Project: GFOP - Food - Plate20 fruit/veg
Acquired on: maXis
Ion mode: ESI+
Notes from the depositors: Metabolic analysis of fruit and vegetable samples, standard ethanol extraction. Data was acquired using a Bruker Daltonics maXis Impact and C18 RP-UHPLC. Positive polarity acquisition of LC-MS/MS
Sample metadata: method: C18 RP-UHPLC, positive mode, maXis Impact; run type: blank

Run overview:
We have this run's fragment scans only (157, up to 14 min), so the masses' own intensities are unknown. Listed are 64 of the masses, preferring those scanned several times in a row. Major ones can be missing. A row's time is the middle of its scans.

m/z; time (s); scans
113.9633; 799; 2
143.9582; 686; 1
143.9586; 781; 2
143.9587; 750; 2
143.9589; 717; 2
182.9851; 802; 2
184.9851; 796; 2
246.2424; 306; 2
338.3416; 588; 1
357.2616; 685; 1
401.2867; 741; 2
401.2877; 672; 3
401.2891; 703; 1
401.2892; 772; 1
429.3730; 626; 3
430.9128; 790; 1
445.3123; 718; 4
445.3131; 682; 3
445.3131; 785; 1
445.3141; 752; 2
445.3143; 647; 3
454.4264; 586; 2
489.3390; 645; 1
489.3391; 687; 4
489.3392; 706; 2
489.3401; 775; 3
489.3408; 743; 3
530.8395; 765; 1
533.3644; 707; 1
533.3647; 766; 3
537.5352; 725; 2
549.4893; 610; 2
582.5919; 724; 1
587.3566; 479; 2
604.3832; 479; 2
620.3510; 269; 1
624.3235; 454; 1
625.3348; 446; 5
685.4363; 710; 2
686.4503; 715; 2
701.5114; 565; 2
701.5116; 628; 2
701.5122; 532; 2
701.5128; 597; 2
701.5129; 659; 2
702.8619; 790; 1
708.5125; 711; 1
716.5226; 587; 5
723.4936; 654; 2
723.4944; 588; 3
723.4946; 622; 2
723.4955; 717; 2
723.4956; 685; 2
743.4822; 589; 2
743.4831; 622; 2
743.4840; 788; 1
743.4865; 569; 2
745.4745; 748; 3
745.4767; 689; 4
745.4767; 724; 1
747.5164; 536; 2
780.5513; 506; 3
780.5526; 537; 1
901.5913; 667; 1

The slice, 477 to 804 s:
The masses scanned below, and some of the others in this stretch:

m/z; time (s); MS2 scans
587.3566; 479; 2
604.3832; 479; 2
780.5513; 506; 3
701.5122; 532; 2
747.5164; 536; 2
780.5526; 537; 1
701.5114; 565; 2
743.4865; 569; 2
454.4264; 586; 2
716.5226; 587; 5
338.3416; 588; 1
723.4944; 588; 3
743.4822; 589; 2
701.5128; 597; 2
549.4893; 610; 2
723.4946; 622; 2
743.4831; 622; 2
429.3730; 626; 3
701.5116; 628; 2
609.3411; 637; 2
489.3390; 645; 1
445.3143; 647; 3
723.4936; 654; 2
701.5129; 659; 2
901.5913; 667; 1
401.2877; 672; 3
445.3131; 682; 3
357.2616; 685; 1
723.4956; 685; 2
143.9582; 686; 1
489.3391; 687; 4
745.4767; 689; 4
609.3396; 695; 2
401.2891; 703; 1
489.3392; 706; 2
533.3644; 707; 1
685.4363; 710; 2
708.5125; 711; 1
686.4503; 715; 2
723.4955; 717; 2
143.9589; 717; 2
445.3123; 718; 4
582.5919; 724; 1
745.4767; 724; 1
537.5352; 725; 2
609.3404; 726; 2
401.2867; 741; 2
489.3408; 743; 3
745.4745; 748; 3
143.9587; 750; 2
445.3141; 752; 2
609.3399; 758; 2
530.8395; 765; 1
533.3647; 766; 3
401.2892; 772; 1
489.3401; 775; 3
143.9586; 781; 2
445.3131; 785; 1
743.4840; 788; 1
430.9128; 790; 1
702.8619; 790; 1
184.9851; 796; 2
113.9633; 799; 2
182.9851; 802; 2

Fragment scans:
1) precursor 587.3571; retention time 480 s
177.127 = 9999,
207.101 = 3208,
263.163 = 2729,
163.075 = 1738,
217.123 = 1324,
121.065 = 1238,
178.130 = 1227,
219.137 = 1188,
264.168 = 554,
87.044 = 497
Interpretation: Level 3: C34H50O8 | [M+H]+ | Cc1cc(CCC(=O)OCCOCCOCCOC(=O)CCc2cc(C)c(O)c(C(C)(C)C)c2)cc(C(C)(C)C)c1O or isomer.
Assigned peaks:
  m/z 263.163 C16H23O3+
  m/z 219.137 C14H19O2+
  m/z 207.101 C12H15O3+
  m/z 177.127 C12H17O+
  m/z 163.075 C10H11O2+
  m/z 121.065 C8H9O+
  m/z 87.044 C4H7O2+

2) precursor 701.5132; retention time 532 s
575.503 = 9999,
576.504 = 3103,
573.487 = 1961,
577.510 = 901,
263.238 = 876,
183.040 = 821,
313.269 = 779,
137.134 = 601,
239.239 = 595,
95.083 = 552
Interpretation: Tentatively 1-palmitoyl-2-linoleoyl-glycero-3-phosphoethanol, CCCCCC=CCC=CCCCCCCCC(=O)OC(COC(=O)CCCCCCCCCCCCCCC)COP(=O)(O)OCC or a related isomer (C39H73O8P, [M+H]+).
Assigned peaks:
  m/z 575.503 C37H67O4+
  m/z 573.487 C37H65O4+
  m/z 263.238 C18H31O+
  m/z 239.239 C16H31O+
  m/z 137.134 C10H17+

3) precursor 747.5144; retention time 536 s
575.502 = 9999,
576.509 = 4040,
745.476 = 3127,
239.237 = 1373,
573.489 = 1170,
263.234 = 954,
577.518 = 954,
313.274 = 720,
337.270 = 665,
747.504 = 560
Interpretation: Best ion formula, uncertain: C40H76O10P+. A better scan would help confirm this.
Assigned peaks:
  m/z 577.518 C37H69O4+
  m/z 576.509 C37H68O4+•
  m/z 575.502 C37H67O4+
  m/z 573.489 C37H65O4+
  m/z 313.274 C19H37O3+
  m/z 239.237 C16H31O+

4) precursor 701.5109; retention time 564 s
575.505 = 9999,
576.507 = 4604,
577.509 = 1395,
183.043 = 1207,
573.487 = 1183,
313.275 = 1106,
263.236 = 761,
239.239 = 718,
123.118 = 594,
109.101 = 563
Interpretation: Tentatively 1-palmitoyl-2-linoleoyl-glycero-3-phosphoethanol, CCCCCC=CCC=CCCCCCCCC(=O)OC(COC(=O)CCCCCCCCCCCCCCC)COP(=O)(O)OCC or a related isomer (C39H73O8P, [M+H]+).
Assigned peaks:
  m/z 575.505 C37H67O4+
  m/z 573.487 C37H65O4+
  m/z 313.275 C19H37O3+
  m/z 263.236 C18H31O+
  m/z 183.043 C5H12O5P+
  m/z 109.101 C8H13+

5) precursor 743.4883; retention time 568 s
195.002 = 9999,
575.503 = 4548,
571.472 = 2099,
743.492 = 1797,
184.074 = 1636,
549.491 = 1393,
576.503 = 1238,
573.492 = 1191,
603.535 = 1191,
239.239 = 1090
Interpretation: Likely formula C38H73O10P ([M+Na]+, ion C38H73NaO10P+).
Assigned peaks:
  m/z 743.492 precursor
  m/z 603.535 C37H72NaO4+
  m/z 549.491 C35H65O4+
  m/z 195.002 C3H9NaO6P+

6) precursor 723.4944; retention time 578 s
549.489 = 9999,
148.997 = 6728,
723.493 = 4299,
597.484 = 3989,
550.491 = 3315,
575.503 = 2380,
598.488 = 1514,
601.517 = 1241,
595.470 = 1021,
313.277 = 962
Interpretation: Best ion formula, uncertain: C39H73NaO8P+.
Candidates for C39H73O8P [M+Na]+, with the chance of each:
  1-palmitoyl-2-linoleoyl-glycero-3-phosphoethanol, CCCCCC=CCC=CCCCCCCCC(=O)OC(COC(=O)CCCCCCCCCCCCCCC)COP(=O)(O)OCC, p=0.29
  CCCCCC=CCC=CCCCCCCCC(=O)OCC(COP(=O)(O)OCC)OC(=O)CCCCCCCCCCCCCCC, p=0.10
  CCCCCC=CCC=CCCCCCCCC(=O)OC(COC(=O)C(C)CCCCCCCCCCCCC)COP(=O)(O)OCC, p=0.08
  none of these, p=0.53
Assigned peaks:
  m/z 723.493 precursor
  m/z 601.517 C37H70NaO4+
  m/z 148.997 C2H7NaO4P+

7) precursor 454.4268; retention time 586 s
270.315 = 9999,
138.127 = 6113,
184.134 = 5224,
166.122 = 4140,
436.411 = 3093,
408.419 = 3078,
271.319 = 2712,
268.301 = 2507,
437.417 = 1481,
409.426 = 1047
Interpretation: Tentatively 10-(octadecylamino)-10-oxodecanoic acid, CCCCCCCCCCCCCCCCCCNC(=O)CCCCCCCCC(=O)O or a related isomer (C28H55NO3, [M+H]+).
Assigned peaks:
  m/z 408.419 C27H54NO+ loss of CH2O2
  m/z 270.315 C18H40N+
  m/z 268.301 C18H38N+
  m/z 184.134 C10H18NO2+
  m/z 166.122 C10H16NO+
  m/z 138.127 C9H16N+

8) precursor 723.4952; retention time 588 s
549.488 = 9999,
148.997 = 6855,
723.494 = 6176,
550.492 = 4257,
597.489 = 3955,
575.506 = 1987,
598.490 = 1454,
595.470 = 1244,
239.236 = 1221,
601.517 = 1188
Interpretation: Best ion formula, uncertain: C39H73NaO8P+.
Candidates for C39H73O8P [M+Na]+, with the chance of each:
  1-palmitoyl-2-linoleoyl-glycero-3-phosphoethanol, CCCCCC=CCC=CCCCCCCCC(=O)OC(COC(=O)CCCCCCCCCCCCCCC)COP(=O)(O)OCC, p=0.29
  CCCCCC=CCC=CCCCCCCCC(=O)OCC(COP(=O)(O)OCC)OC(=O)CCCCCCCCCCCCCCC, p=0.10
  CCCCCC=CCC=CCCCCCCCC(=O)OC(COC(=O)C(C)CCCCCCCCCCCCC)COP(=O)(O)OCC, p=0.08
  none of these, p=0.53
Assigned peaks:
  m/z 723.494 precursor
  m/z 601.517 C37H70NaO4+
  m/z 575.506 C37H67O4+
  m/z 239.236 C16H31O+
  m/z 148.997 C2H7NaO4P+

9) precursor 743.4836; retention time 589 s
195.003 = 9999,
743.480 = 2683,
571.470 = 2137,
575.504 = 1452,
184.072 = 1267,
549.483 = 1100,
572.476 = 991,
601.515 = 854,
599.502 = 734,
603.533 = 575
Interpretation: Likely formula C38H73O10P ([M+Na]+, ion C38H73NaO10P+). Class: Glycerophospholipids.
Assigned peaks:
  m/z 743.480 precursor
  m/z 603.533 C37H72NaO4+
  m/z 601.515 C37H70NaO4+
  m/z 599.502 C37H68NaO4+
  m/z 195.003 C3H9NaO6P+

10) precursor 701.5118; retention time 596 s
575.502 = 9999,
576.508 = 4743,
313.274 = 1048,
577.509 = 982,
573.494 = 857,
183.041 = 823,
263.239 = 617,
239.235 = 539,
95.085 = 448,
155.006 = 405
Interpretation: Tentatively 1-palmitoyl-2-linoleoyl-glycero-3-phosphoethanol, CCCCCC=CCC=CCCCCCCCC(=O)OC(COC(=O)CCCCCCCCCCCCCCC)COP(=O)(O)OCC or a related isomer (C39H73O8P, [M+H]+).
Assigned peaks:
  m/z 575.502 C37H67O4+
  m/z 313.274 C19H37O3+
  m/z 263.239 C18H31O+
  m/z 183.041 C5H12O5P+
  m/z 95.085 C7H11+

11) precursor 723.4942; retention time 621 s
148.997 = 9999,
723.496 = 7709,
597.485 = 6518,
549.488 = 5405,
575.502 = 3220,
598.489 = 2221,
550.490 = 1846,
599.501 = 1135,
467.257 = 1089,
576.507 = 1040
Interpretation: Tentatively CCCCCC=CCC=CCCCCCCCC(=O)OCC(COP(=O)(O)OCC)OC(=O)CCCCCCCCCCCCCCC or a related isomer (C39H73O8P, [M+Na]+). Class: Glycerophospholipids.
Assigned peaks:
  m/z 723.496 precursor
  m/z 599.501 C37H68NaO4+
  m/z 148.997 C2H7NaO4P+

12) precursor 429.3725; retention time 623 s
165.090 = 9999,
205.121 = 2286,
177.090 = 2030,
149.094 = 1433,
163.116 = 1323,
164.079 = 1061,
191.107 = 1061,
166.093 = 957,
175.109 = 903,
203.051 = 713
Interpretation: Ion formula C29H49O2+; adduct and structure open. Class: Prenol lipids. A better scan would help confirm this.
Assigned peaks:
  m/z 205.121 C13H17O2+
  m/z 191.107 C12H15O2+
  m/z 177.090 C11H13O2+
  m/z 165.090 C10H13O2+

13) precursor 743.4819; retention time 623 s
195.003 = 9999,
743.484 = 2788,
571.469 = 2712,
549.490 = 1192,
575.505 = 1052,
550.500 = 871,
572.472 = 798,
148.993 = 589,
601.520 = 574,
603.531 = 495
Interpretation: Likely formula C38H73O10P ([M+Na]+, ion C38H73NaO10P+).
Assigned peaks:
  m/z 743.484 precursor
  m/z 603.531 C37H72NaO4+
  m/z 601.520 C37H70NaO4+
  m/z 575.505 C37H67O4+
  m/z 549.490 C35H65O4+
  m/z 195.003 C3H9NaO6P+

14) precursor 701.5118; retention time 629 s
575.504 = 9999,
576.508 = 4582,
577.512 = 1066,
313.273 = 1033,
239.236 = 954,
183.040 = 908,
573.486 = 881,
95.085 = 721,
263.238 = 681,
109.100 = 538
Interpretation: Tentatively 1-palmitoyl-2-linoleoyl-glycero-3-phosphoethanol, CCCCCC=CCC=CCCCCCCCC(=O)OC(COC(=O)CCCCCCCCCCCCCCC)COP(=O)(O)OCC or a related isomer (C39H73O8P, [M+H]+).
Assigned peaks:
  m/z 575.504 C37H67O4+
  m/z 573.486 C37H65O4+
  m/z 313.273 C19H37O3+
  m/z 263.238 C18H31O+
  m/z 239.236 C16H31O+
  m/z 95.085 C7H11+

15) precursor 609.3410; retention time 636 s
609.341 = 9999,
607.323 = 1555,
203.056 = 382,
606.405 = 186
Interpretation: Best ion formula, uncertain: C34H50NaO8+.

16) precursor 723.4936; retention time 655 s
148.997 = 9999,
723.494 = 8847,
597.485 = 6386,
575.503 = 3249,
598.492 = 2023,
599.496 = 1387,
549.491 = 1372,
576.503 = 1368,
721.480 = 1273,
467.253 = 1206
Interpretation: Tentatively CCCCCC=CCC=CCCCCCCCC(=O)OCC(COP(=O)(O)OCC)OC(=O)CCCCCCCCCCCCCCC or a related isomer (C39H73O8P, [M+Na]+).
Assigned peaks:
  m/z 723.494 precursor
  m/z 598.492 C37H67NaO4+•
  m/z 549.491 C35H65O4+
  m/z 467.253 C23H41NaO6P+
  m/z 148.997 C2H7NaO4P+

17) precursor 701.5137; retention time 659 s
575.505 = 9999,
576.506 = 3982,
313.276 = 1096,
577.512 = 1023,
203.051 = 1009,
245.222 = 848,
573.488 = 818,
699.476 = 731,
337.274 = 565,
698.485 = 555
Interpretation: Tentatively 1-palmitoyl-2-linoleoyl-glycero-3-phosphoethanol, CCCCCC=CCC=CCCCCCCCC(=O)OC(COC(=O)CCCCCCCCCCCCCCC)COP(=O)(O)OCC or a related isomer (C39H73O8P, [M+H]+).
Assigned peaks:
  m/z 575.505 C37H67O4+
  m/z 573.488 C37H65O4+
  m/z 337.274 C21H37O3+

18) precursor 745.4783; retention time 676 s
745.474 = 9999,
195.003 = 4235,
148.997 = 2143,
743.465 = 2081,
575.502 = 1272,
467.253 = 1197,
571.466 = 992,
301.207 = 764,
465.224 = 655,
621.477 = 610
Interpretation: Best ion formula, uncertain: C41H71NaO8P+.
Assigned peaks:
  m/z 745.474 precursor
  m/z 195.003 C3H9NaO6P+
  m/z 148.997 C2H7NaO4P+

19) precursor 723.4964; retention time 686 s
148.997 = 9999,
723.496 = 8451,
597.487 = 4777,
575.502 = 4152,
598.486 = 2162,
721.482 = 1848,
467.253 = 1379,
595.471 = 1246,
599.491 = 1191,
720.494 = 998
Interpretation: Tentatively CCCCCC=CCC=CCCCCCCCC(=O)OCC(COP(=O)(O)OCC)OC(=O)CCCCCCCCCCCCCCC or a related isomer (C39H73O8P, [M+Na]+). Class: Glycerophospholipids.
Assigned peaks:
  m/z 723.496 precursor
  m/z 467.253 C23H41NaO6P+
  m/z 148.997 C2H7NaO4P+

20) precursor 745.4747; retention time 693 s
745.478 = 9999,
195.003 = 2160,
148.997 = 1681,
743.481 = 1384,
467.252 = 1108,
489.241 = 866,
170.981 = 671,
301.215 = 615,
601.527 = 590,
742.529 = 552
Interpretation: Elutes with scan 19, and together they fit one molecule, C39H73O8P, as [M+Na]+ there and [M+2Na-H]+ here. Going by this scan only: Best ion formula, uncertain: C41H71NaO8P+. A better scan would help confirm this.
Candidates for C41H71O8P [M+Na]+, with the chance of each:
  CCC=CCC=CCC=CCCCCCCCC(=O)OC(COC(=O)CCCCCCCC=CCC=CCCCCC)COP(=O)(O)OCC, p=0.26
  none of these, p=0.74
Assigned peaks:
  m/z 745.478 precursor
  m/z 489.241 C25H39NaO6P+
  m/z 467.252 C23H41NaO6P+
  m/z 195.003 C3H9NaO6P+
  m/z 170.981 C4H5NaO4P+
  m/z 148.997 C2H7NaO4P+

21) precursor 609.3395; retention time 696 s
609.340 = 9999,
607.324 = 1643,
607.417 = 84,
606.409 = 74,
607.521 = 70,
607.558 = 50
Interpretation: Best ion formula, uncertain: C34H50NaO8+.

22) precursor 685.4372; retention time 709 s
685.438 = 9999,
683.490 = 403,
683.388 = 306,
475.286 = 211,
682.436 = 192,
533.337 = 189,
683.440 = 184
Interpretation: Best ion formula, uncertain: C42H63NaO4P+. This ion alone may not settle the call.

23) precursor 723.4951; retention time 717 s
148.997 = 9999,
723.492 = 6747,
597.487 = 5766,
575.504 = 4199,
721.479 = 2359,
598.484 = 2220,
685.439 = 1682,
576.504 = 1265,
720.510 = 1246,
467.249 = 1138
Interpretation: Tentatively CCCCCC=CCC=CCCCCCCCC(=O)OCC(COP(=O)(O)OCC)OC(=O)CCCCCCCCCCCCCCC or a related isomer (C39H73O8P, [M+Na]+).
Assigned peaks:
  m/z 723.492 precursor
  m/z 148.997 C2H7NaO4P+

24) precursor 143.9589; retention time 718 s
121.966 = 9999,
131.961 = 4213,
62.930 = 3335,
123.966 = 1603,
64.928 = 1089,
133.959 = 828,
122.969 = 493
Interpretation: Likely inorganic or metal-containing ion.

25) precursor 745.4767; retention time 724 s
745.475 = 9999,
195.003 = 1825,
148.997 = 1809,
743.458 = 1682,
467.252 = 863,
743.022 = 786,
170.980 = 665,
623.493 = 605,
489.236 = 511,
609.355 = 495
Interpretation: Best ion formula, uncertain: C41H71NaO8P+.
Assigned peaks:
  m/z 745.475 precursor
  m/z 489.236 C25H39NaO6P+
  m/z 195.003 C3H9NaO6P+
  m/z 148.997 C2H7NaO4P+

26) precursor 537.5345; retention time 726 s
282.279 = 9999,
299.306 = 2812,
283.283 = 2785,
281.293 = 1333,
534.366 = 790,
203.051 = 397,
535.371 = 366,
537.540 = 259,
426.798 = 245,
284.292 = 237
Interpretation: Tentatively N-[2-(hexadecanoylamino)ethyl]hexadecanamide, CCCCCCCCCCCCCCCC(=O)NCCNC(=O)CCCCCCCCCCCCCCC or a related isomer (C34H68N2O2, [M+H]+).
Assigned peaks:
  m/z 537.540 precursor
  m/z 299.306 C18H39N2O+
  m/z 282.279 C18H36NO+
  m/z 281.293 C18H37N2+

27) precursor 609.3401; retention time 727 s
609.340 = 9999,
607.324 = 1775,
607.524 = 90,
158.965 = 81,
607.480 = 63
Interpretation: Best ion formula, uncertain: C34H50NaO8+. A better scan would help confirm this.

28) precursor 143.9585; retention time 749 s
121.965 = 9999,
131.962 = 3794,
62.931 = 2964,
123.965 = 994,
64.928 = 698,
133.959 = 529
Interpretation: Likely inorganic or metal-containing ion.

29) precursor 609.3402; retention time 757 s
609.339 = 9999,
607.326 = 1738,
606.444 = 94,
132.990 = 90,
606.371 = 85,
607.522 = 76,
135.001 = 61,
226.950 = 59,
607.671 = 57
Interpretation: Best ion formula, uncertain: C34H50NaO8+. A better scan would help confirm this.

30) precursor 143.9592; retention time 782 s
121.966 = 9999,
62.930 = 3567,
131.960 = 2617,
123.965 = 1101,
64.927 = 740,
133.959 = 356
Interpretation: Likely inorganic or metal-containing ion.

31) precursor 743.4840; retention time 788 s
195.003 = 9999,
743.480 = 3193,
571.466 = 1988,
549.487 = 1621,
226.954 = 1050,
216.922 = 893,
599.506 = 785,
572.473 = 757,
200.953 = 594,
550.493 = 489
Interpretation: Likely formula C38H73O10P ([M+Na]+, ion C38H73NaO10P+).
Assigned peaks:
  m/z 743.480 precursor
  m/z 195.003 C3H9NaO6P+

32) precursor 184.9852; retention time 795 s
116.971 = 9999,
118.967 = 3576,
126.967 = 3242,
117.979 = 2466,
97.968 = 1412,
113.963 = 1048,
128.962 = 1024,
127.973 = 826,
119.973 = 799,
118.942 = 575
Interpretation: Likely inorganic or metal-containing ion.

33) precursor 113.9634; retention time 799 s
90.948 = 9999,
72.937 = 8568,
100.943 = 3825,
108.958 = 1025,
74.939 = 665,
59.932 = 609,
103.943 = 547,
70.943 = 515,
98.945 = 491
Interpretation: Likely inorganic or metal-containing ion.

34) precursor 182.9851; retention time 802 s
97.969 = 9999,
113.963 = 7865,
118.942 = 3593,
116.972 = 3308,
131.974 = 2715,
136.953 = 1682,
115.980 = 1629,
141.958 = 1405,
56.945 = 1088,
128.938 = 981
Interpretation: Likely inorganic or metal-containing ion.

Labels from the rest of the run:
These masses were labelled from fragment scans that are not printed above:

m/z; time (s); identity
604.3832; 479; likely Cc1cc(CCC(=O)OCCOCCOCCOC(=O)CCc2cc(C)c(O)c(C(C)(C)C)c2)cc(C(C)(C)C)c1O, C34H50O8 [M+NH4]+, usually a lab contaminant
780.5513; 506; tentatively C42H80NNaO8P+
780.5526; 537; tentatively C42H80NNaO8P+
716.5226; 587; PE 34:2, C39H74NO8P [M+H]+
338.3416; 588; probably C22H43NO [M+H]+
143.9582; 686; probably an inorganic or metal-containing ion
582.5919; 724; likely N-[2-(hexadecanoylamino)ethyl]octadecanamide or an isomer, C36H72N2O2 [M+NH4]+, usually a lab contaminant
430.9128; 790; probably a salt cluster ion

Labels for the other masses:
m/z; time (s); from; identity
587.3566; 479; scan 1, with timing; probably [M+H]+ of the molecule that gives 604.3832 (C34H50O8), usually a lab contaminant
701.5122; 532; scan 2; tentatively 1-palmitoyl-2-linoleoyl-glycero-3-phosphoethanol or an isomer, C39H73O8P [M+H]+
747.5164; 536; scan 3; tentatively C40H76O10P+
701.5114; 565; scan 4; tentatively 1-palmitoyl-2-linoleoyl-glycero-3-phosphoethanol or an isomer, C39H73O8P [M+H]+
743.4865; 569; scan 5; probably C38H73O10P [M+Na]+
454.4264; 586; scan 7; tentatively 10-(octadecylamino)-10-oxodecanoic acid or an isomer, C28H55NO3 [M+H]+, usually a lab contaminant
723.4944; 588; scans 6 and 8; tentatively C39H73NaO8P+
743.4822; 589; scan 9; probably C38H73O10P [M+Na]+
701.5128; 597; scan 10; tentatively 1-palmitoyl-2-linoleoyl-glycero-3-phosphoethanol or an isomer, C39H73O8P [M+H]+
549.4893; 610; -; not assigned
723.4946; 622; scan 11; tentatively CCCCCC=CCC=CCCCCCCCC(=O)OCC(COP(=O)(O)OCC)OC(=O)CCCCCCCCCCCCCCC or an isomer, C39H73O8P [M+Na]+
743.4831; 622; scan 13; probably C38H73O10P [M+Na]+
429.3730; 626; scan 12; probably C29H49O2+
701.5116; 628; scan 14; tentatively 1-palmitoyl-2-linoleoyl-glycero-3-phosphoethanol or an isomer, C39H73O8P [M+H]+
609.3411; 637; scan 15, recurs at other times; tentatively C34H50NaO8+ (perhaps background, or a peak's tail)
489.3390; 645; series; likely a PEG-type polymer or detergent, in a series with steps of C2H4O
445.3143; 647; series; likely a PEG-type polymer or detergent, in a series with steps of C2H4O
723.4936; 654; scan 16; tentatively CCCCCC=CCC=CCCCCCCCC(=O)OCC(COP(=O)(O)OCC)OC(=O)CCCCCCCCCCCCCCC or an isomer, C39H73O8P [M+Na]+
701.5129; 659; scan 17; tentatively 1-palmitoyl-2-linoleoyl-glycero-3-phosphoethanol or an isomer, C39H73O8P [M+H]+
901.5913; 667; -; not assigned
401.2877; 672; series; likely a PEG-type polymer or detergent, in a series with steps of C2H4O
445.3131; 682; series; likely a PEG-type polymer or detergent, in a series with steps of C2H4O
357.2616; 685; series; likely a PEG-type polymer or detergent, in a series with steps of C2H4O
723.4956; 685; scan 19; tentatively CCCCCC=CCC=CCCCCCCCC(=O)OCC(COP(=O)(O)OCC)OC(=O)CCCCCCCCCCCCCCC or an isomer, C39H73O8P [M+Na]+
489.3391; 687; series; likely a PEG-type polymer or detergent, in a series with steps of C2H4O
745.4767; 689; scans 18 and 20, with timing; tentatively C41H71NaO8P+, though it may just be [M+2Na-H]+ of the molecule that gives 723.4956 (C39H73O8P)
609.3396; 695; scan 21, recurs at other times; tentatively C34H50NaO8+ (perhaps background, or a peak's tail)
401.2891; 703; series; likely a PEG-type polymer or detergent, in a series with steps of C2H4O
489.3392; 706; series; likely a PEG-type polymer or detergent, in a series with steps of C2H4O
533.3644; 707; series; likely a PEG-type polymer or detergent, in a series with steps of C2H4O
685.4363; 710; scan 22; tentatively C42H63NaO4P+
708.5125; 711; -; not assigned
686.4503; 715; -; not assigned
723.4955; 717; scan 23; tentatively CCCCCC=CCC=CCCCCCCCC(=O)OCC(COP(=O)(O)OCC)OC(=O)CCCCCCCCCCCCCCC or an isomer, C39H73O8P [M+Na]+
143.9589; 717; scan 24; probably an inorganic or metal-containing ion
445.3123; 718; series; likely a PEG-type polymer or detergent, in a series with steps of C2H4O
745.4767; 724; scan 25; tentatively C41H71NaO8P+
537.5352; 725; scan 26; tentatively N-[2-(hexadecanoylamino)ethyl]hexadecanamide or an isomer, C34H68N2O2 [M+H]+, usually a lab contaminant
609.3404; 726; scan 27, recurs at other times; tentatively C34H50NaO8+ (perhaps background, or a peak's tail)
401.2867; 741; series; likely a PEG-type polymer or detergent, in a series with steps of C2H4O
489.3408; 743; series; likely a PEG-type polymer or detergent, in a series with steps of C2H4O
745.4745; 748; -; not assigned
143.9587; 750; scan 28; probably an inorganic or metal-containing ion
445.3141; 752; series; likely a PEG-type polymer or detergent, in a series with steps of C2H4O
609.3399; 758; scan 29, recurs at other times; tentatively C34H50NaO8+ (perhaps background, or a peak's tail)
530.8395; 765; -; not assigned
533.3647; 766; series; likely a PEG-type polymer or detergent, in a series with steps of C2H4O
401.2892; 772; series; likely a PEG-type polymer or detergent, in a series with steps of C2H4O
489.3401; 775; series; likely a PEG-type polymer or detergent, in a series with steps of C2H4O
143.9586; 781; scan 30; probably an inorganic or metal-containing ion
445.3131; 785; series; likely a PEG-type polymer or detergent, in a series with steps of C2H4O
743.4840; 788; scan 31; probably C38H73O10P [M+Na]+
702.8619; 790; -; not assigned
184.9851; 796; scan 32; probably an inorganic or metal-containing ion
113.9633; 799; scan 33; probably an inorganic or metal-containing ion
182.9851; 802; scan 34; probably an inorganic or metal-containing ion

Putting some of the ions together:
- At 479 s, 2 masses probably come from one molecule, likely Cc1cc(CCC(=O)OCCOCCOCCOC(=O)CCc2cc(C)c(O)c(C(C)(C)C)c2)cc(C(C)(C)C)c1O (C34H50O8), usually a lab contaminant: 604.3832 [M+NH4]+ and 587.3566 [M+H]+.